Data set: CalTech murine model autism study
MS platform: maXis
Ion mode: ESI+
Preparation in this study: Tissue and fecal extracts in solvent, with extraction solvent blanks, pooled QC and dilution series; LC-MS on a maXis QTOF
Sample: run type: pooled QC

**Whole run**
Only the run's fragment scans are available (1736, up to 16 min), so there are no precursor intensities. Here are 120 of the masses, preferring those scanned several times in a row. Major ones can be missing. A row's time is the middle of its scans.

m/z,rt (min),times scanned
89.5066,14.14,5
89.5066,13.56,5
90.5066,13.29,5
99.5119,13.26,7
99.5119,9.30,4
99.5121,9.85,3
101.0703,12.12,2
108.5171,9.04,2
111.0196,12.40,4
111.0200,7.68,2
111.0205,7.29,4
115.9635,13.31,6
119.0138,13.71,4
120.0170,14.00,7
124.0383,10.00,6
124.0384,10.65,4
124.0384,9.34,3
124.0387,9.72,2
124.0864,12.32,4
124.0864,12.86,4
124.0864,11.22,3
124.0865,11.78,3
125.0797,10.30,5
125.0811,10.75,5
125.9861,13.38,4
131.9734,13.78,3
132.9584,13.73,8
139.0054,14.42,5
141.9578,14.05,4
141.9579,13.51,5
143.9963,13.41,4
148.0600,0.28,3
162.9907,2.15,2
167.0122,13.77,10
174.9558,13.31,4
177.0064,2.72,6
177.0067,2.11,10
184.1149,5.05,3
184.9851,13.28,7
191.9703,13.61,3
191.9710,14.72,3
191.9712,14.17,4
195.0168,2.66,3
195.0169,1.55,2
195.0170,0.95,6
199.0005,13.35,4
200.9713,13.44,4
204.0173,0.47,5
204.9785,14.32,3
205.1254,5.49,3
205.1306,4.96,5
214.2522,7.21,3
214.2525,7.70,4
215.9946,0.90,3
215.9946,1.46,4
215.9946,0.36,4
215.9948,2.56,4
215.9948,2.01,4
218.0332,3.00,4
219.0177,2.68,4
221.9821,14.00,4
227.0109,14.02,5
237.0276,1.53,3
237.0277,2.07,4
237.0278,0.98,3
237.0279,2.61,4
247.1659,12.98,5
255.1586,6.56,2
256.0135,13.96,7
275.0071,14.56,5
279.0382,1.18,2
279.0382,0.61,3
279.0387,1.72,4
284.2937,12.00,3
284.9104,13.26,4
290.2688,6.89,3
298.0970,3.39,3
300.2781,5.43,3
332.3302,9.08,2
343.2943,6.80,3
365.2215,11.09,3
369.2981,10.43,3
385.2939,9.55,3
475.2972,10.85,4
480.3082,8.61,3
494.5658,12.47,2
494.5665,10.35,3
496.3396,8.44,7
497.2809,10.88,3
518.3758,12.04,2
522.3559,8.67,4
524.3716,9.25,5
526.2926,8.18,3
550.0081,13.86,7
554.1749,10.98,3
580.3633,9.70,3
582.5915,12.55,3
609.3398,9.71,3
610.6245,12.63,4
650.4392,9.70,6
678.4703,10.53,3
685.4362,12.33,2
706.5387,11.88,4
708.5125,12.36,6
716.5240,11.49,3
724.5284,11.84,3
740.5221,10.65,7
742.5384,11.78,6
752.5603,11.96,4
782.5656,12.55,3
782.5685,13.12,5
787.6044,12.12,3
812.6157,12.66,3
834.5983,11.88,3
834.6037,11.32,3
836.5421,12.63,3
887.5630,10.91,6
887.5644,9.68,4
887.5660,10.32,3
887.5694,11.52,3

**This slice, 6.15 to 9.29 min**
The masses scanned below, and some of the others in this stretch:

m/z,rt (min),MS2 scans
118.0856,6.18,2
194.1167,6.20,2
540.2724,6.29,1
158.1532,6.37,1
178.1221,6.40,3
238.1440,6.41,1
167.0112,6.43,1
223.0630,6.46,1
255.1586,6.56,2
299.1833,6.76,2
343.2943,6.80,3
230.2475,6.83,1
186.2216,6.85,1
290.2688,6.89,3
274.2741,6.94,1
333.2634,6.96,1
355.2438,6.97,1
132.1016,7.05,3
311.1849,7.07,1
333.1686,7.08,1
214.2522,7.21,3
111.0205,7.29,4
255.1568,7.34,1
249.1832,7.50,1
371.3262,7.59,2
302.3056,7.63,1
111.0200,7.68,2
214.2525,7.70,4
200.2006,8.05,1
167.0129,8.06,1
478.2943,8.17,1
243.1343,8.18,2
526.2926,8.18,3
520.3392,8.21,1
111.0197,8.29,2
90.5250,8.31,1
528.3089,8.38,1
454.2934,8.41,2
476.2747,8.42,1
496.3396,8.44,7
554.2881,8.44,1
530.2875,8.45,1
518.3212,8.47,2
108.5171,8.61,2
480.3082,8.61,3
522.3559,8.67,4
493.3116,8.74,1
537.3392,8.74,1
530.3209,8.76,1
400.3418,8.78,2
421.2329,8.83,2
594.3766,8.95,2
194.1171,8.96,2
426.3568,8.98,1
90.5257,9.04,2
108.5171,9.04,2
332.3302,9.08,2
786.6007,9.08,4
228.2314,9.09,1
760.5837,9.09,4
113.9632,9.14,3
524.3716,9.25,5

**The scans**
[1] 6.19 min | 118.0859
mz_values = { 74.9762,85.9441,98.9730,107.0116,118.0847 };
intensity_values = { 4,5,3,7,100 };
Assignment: The ion is C5H12NO2+.

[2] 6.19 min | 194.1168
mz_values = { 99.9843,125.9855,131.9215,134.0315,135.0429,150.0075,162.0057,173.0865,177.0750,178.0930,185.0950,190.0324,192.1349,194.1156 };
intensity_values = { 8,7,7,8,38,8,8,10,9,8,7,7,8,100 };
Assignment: Tentative composition C11H16NO2+.

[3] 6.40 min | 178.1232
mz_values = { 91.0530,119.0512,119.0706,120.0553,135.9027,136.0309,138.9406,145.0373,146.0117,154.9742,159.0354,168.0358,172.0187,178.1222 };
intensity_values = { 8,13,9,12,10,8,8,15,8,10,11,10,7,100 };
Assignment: Tentative composition C11H16NO+. A better scan would help confirm this.

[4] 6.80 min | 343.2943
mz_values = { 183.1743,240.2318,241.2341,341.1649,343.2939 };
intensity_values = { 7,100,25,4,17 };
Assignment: The ion is C19H39N2O3+. A better scan would help confirm this. (p = 0.98).
Assigned peaks: 183.1743 C12H23O+; 240.2318 C15H30NO+; 343.2939 C19H39N2O3+ (precursor)

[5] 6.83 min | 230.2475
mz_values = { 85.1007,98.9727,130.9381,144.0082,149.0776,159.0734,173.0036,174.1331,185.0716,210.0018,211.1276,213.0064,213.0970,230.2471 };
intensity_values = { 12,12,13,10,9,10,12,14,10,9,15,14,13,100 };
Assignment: Tentative composition C14H32NO+.

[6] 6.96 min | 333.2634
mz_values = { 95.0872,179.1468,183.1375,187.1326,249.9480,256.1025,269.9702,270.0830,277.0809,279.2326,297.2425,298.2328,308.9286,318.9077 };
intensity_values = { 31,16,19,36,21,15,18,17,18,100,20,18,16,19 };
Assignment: Tentative composition C18H37O5+. Much of the strong signal is not assigned to this ion.

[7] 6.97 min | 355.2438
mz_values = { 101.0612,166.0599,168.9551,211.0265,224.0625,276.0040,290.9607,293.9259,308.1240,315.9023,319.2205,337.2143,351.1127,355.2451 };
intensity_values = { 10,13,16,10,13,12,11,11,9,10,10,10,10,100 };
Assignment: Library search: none. No confident formula. Precursor loses 2 H2O to 319.2205.

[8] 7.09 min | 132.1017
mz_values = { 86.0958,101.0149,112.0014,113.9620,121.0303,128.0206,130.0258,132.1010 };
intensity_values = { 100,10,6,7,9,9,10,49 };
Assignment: Ion C6H14NO2+, likely [M+H]+ of C6H13NO2; structure open. (p = 0.99). Likely class: Carboxylic acids and derivatives.
Structure candidates for C6H13NO2 [M+H]+, most likely first: Isoleucine, CCC(C)C(N)C(=O)O: 18%; Leucine, CC(C)CC(N)C(=O)O: 4%; something else: 78%
Assigned peaks: 86.0958 C5H12N+ (CH2O2 lost); 132.1010 C6H14NO2+ (precursor)

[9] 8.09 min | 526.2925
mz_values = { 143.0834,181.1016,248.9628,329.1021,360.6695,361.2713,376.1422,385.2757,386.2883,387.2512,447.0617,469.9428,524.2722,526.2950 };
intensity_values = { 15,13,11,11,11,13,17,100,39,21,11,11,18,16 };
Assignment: Lipid: LPE 22:6 (C27H44NO7P, [M+H]+). The chain is known only by its carbons and double bonds.
Assigned peaks: 181.1016 C14H13+; 361.2713 C23H37O3+; 385.2757 C25H37O3+; 526.2950 C27H45NO7P+ (precursor)

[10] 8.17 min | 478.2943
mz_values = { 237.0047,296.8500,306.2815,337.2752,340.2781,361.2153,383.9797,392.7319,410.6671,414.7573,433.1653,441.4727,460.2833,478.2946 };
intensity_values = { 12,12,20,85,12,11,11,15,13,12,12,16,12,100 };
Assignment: lysophosphatidylethanolamine; LPE 18:2; C23H44NO7P; [M+H]+.
Assigned peaks: 337.2752 C21H37O3+; 460.2833 C23H43NO6P+ (H2O lost); 478.2946 C23H45NO7P+ (precursor)

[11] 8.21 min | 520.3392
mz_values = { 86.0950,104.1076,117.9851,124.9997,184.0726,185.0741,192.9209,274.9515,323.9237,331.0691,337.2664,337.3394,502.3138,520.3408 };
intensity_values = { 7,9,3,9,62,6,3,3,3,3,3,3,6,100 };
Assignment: Level 3: LPC 18:2 | C26H50NO7P | [M+H]+. The chain is known only by its carbons and double bonds.
Assigned peaks: 86.0950 C5H12N+; 104.1076 C5H14NO+; 124.9997 C2H6O4P+; 184.0726 C5H15NO4P+; 520.3408 C26H51NO7P+ (precursor)

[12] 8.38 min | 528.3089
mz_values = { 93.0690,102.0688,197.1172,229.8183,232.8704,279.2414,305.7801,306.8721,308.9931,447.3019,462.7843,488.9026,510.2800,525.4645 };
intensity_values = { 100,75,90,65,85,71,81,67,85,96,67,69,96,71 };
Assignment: Level 3: LPE 22:5 | C27H46NO7P | [M+H]+.
Assigned peaks: 93.0690 C7H9+; 197.1172 C11H17O3+

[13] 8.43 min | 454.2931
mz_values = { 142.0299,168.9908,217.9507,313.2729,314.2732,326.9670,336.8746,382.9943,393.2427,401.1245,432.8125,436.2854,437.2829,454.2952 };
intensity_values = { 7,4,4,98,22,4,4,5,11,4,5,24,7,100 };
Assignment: Fragments are those of a lysophosphatidylethanolamine. Mass fits LPE 16:0, C21H44NO7P, as [M+H]+.
Assigned peaks: 313.2729 C19H37O3+; 454.2952 C21H45NO7P+ (precursor)

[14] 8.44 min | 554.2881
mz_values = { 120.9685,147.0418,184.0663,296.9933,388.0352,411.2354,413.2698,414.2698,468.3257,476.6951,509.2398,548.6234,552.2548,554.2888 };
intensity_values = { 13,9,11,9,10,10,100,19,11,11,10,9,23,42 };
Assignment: Tentative composition C28H45NO8P+. Another ion of the same compound would help confirm this. (p = 0.64).
Assigned peaks: 120.9685 C2H2O4P+; 413.2698 C26H37O4+; 554.2888 C28H45NO8P+ (precursor)

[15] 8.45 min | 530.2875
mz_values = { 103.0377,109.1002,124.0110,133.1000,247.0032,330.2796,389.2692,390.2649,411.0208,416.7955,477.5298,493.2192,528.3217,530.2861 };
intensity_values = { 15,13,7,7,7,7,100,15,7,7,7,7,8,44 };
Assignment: Tentative composition C26H45NO8P+.
Assigned peaks: 103.0377 C4H7O3+; 109.1002 C8H13+; 133.1000 C10H13+; 330.2796 C22H36NO+; 389.2692 C24H37O4+; 390.2649 C23H36NO4+; 530.2861 C26H45NO8P+ (precursor)

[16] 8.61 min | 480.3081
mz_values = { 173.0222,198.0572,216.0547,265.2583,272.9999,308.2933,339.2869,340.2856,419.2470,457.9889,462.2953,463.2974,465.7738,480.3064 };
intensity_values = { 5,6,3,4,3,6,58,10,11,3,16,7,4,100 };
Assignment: Level 3: LPE 18:1 | C23H46NO7P | [M+H]+. Double-bond position and branching are not determined.
Assigned peaks: 308.2933 C20H38NO+; 339.2869 C21H39O3+; 340.2856 C20H38NO3+; 462.2953 C23H45NO6P+ (H2O lost); 480.3064 C23H47NO7P+ (precursor)

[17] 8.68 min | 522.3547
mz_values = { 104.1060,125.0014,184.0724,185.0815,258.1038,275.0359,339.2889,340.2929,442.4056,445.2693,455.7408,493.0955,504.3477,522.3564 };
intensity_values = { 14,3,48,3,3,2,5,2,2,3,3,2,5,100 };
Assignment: Fragments are those of a lysophosphatidylcholine. Mass fits LPC 18:1, C26H52NO7P, as [M+H]+. The chain is known only by its carbons and double bonds.
Assigned peaks: 104.1060 C5H14NO+; 184.0724 C5H15NO4P+; 185.0815 C9H13O4+; 339.2889 C21H39O3+; 445.2693 C23H42O6P+; 504.3477 C26H51NO6P+ (H2O lost); 522.3564 C26H53NO7P+ (precursor)

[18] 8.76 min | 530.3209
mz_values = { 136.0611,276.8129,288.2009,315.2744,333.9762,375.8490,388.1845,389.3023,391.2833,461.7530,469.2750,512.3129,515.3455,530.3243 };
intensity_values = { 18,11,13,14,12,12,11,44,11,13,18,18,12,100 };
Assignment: lysophosphatidylethanolamine; LPE 22:4; C27H48NO7P; [M+H]+.
Assigned peaks: 136.0611 C4H10NO4+; 388.1845 C18H31NO6P+; 389.3023 C25H41O3+; 391.2833 C24H39O4+; 512.3129 C27H47NO6P+ (H2O lost); 530.3243 C27H49NO7P+ (precursor)

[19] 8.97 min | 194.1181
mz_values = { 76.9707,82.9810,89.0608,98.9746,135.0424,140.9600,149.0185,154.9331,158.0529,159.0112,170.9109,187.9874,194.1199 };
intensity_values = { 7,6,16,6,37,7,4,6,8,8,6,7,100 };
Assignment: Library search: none. Candidate ion formulas, none certain: C11H16NO2+ 0.14.

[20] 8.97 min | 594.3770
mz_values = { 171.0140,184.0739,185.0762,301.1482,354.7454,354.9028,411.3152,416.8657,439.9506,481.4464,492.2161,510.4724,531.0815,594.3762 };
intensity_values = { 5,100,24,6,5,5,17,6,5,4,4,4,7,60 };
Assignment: Tentatively the lipid PC 21:1;O (C29H56NO9P, [M+H]+). (p = 0.61)

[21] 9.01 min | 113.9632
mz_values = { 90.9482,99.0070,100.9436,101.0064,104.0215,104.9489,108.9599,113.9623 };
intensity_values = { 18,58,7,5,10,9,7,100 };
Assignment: Likely inorganic or metal-containing ion. (p = 0.80)

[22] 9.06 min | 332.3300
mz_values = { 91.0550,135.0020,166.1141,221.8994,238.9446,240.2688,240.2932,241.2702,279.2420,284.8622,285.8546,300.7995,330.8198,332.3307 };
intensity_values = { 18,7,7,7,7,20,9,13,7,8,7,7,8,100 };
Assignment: [M]+ of C23H42N; probably Benzyl-dimethyl-tetradecylammonium, CCCCCCCCCCCCCC[N+](C)(C)Cc1ccccc1 or a near isomer.

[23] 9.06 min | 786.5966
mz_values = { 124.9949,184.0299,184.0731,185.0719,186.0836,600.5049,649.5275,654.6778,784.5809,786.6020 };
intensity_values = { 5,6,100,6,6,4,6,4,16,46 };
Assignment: [M+H]+ of PC 36:2, C44H84NO8P (rule-based lipid annotation). Only the total of carbons and double bonds is known.
Assigned peaks: 184.0731 C5H15NO4P+; 649.5275 C40H74O4P+; 786.6020 C44H85NO8P+ (precursor)

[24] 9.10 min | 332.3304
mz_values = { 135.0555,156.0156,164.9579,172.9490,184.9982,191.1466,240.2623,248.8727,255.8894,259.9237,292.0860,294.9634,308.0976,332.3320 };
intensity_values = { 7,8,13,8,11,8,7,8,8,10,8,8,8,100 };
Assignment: Tentative composition C23H42N+. A better scan would help confirm this.

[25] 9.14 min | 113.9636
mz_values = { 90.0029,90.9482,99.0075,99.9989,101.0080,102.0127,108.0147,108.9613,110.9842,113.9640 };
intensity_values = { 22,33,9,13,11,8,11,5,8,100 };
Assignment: Likely iron adduct ion: FeC2H4NO+. A better scan would help confirm this. (p = 0.92)

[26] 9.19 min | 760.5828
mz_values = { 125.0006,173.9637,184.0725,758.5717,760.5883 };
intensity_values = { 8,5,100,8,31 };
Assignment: Lipid: PC 34:1 (C42H82NO8P, [M+H]+).
Assigned peaks: 125.0006 C2H6O4P+; 184.0725 C5H15NO4P+; 760.5883 C42H83NO8P+ (precursor)

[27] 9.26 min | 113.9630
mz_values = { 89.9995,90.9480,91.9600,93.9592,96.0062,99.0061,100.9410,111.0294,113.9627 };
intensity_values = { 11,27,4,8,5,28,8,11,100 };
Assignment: Likely iron adduct ion: FeC2H4NO+. (p = 0.97)

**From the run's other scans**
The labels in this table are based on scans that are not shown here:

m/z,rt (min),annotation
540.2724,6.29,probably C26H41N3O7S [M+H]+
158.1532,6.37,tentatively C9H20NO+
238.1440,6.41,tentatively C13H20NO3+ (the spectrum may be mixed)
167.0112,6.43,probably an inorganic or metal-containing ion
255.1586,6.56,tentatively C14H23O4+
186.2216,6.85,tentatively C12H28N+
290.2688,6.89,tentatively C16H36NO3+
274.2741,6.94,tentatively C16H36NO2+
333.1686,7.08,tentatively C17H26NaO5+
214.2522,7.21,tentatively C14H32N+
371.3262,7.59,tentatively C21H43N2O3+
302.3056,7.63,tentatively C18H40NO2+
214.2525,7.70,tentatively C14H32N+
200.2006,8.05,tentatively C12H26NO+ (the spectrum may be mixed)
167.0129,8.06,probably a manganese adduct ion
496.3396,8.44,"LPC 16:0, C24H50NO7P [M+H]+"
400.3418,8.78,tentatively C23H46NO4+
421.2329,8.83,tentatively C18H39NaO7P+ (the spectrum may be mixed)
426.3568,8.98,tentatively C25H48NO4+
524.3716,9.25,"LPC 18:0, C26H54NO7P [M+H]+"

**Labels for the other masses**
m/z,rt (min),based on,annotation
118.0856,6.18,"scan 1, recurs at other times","probably C5H12NO2+ (perhaps background, or a peak's tail)"
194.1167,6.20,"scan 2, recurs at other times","tentatively C11H16NO2+ (perhaps background, or a peak's tail)"
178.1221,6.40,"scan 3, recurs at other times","tentatively C11H16NO+ (perhaps background, or a peak's tail)"
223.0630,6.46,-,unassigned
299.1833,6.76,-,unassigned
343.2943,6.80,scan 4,probably C19H39N2O3+
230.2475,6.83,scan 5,tentatively C14H32NO+
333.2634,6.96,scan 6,tentatively C18H37O5+ (the spectrum may be mixed)
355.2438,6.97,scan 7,unassigned
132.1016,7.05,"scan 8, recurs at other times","probably C6H13NO2 [M+H]+ (perhaps background, or a peak's tail)"
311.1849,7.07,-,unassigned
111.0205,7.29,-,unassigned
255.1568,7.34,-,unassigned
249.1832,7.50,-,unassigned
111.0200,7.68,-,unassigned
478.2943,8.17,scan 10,"LPE 18:2, C23H44NO7P [M+H]+"
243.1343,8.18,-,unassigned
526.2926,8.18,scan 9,"LPE 22:6, C27H44NO7P [M+H]+"
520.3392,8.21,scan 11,"LPC 18:2, C26H50NO7P [M+H]+"
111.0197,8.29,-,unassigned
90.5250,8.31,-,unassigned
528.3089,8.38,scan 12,"LPE 22:5, C27H46NO7P [M+H]+"
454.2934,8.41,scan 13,"LPE 16:0, C21H44NO7P [M+H]+"
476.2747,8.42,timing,probably [M+Na]+ of the molecule that gives 454.2934 (LPE 16:0)
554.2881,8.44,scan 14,tentatively C28H45NO8P+
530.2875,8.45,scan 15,tentatively C26H45NO8P+
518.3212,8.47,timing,probably [M+Na]+ of the molecule that gives 496.3396 (LPC 16:0)
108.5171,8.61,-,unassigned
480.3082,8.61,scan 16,"LPE 18:1, C23H46NO7P [M+H]+"
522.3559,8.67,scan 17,"LPC 18:1, C26H52NO7P [M+H]+"
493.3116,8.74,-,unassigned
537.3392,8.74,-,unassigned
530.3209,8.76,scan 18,"LPE 22:4, C27H48NO7P [M+H]+"
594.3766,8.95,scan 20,"tentatively PC 21:1;O, C29H56NO9P [M+H]+"
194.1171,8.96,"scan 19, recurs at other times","unassigned (perhaps background, or a peak's tail)"
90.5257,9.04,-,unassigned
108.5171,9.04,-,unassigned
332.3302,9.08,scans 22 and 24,"likely Benzyl-dimethyl-tetradecylammonium or an isomer, C23H42N [M]+, usually a lab contaminant"
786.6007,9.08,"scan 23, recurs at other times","PC 36:2, C44H84NO8P [M+H]+ (perhaps background, or a peak's tail)"
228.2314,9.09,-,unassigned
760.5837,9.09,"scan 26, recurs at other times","PC 34:1, C42H82NO8P [M+H]+ (perhaps background, or a peak's tail)"
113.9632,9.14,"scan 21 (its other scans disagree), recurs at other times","probably an inorganic or metal-containing ion (perhaps background, or a peak's tail)"

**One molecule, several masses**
- At 8.41 min, 2 masses probably come from one molecule, LPE 16:0 (C21H44NO7P): 454.2934 [M+H]+ and 476.2747 [M+Na]+.
- At 8.44 min, 2 masses probably come from one molecule, LPC 16:0 (C24H50NO7P): 496.3396 [M+H]+ and 518.3212 [M+Na]+.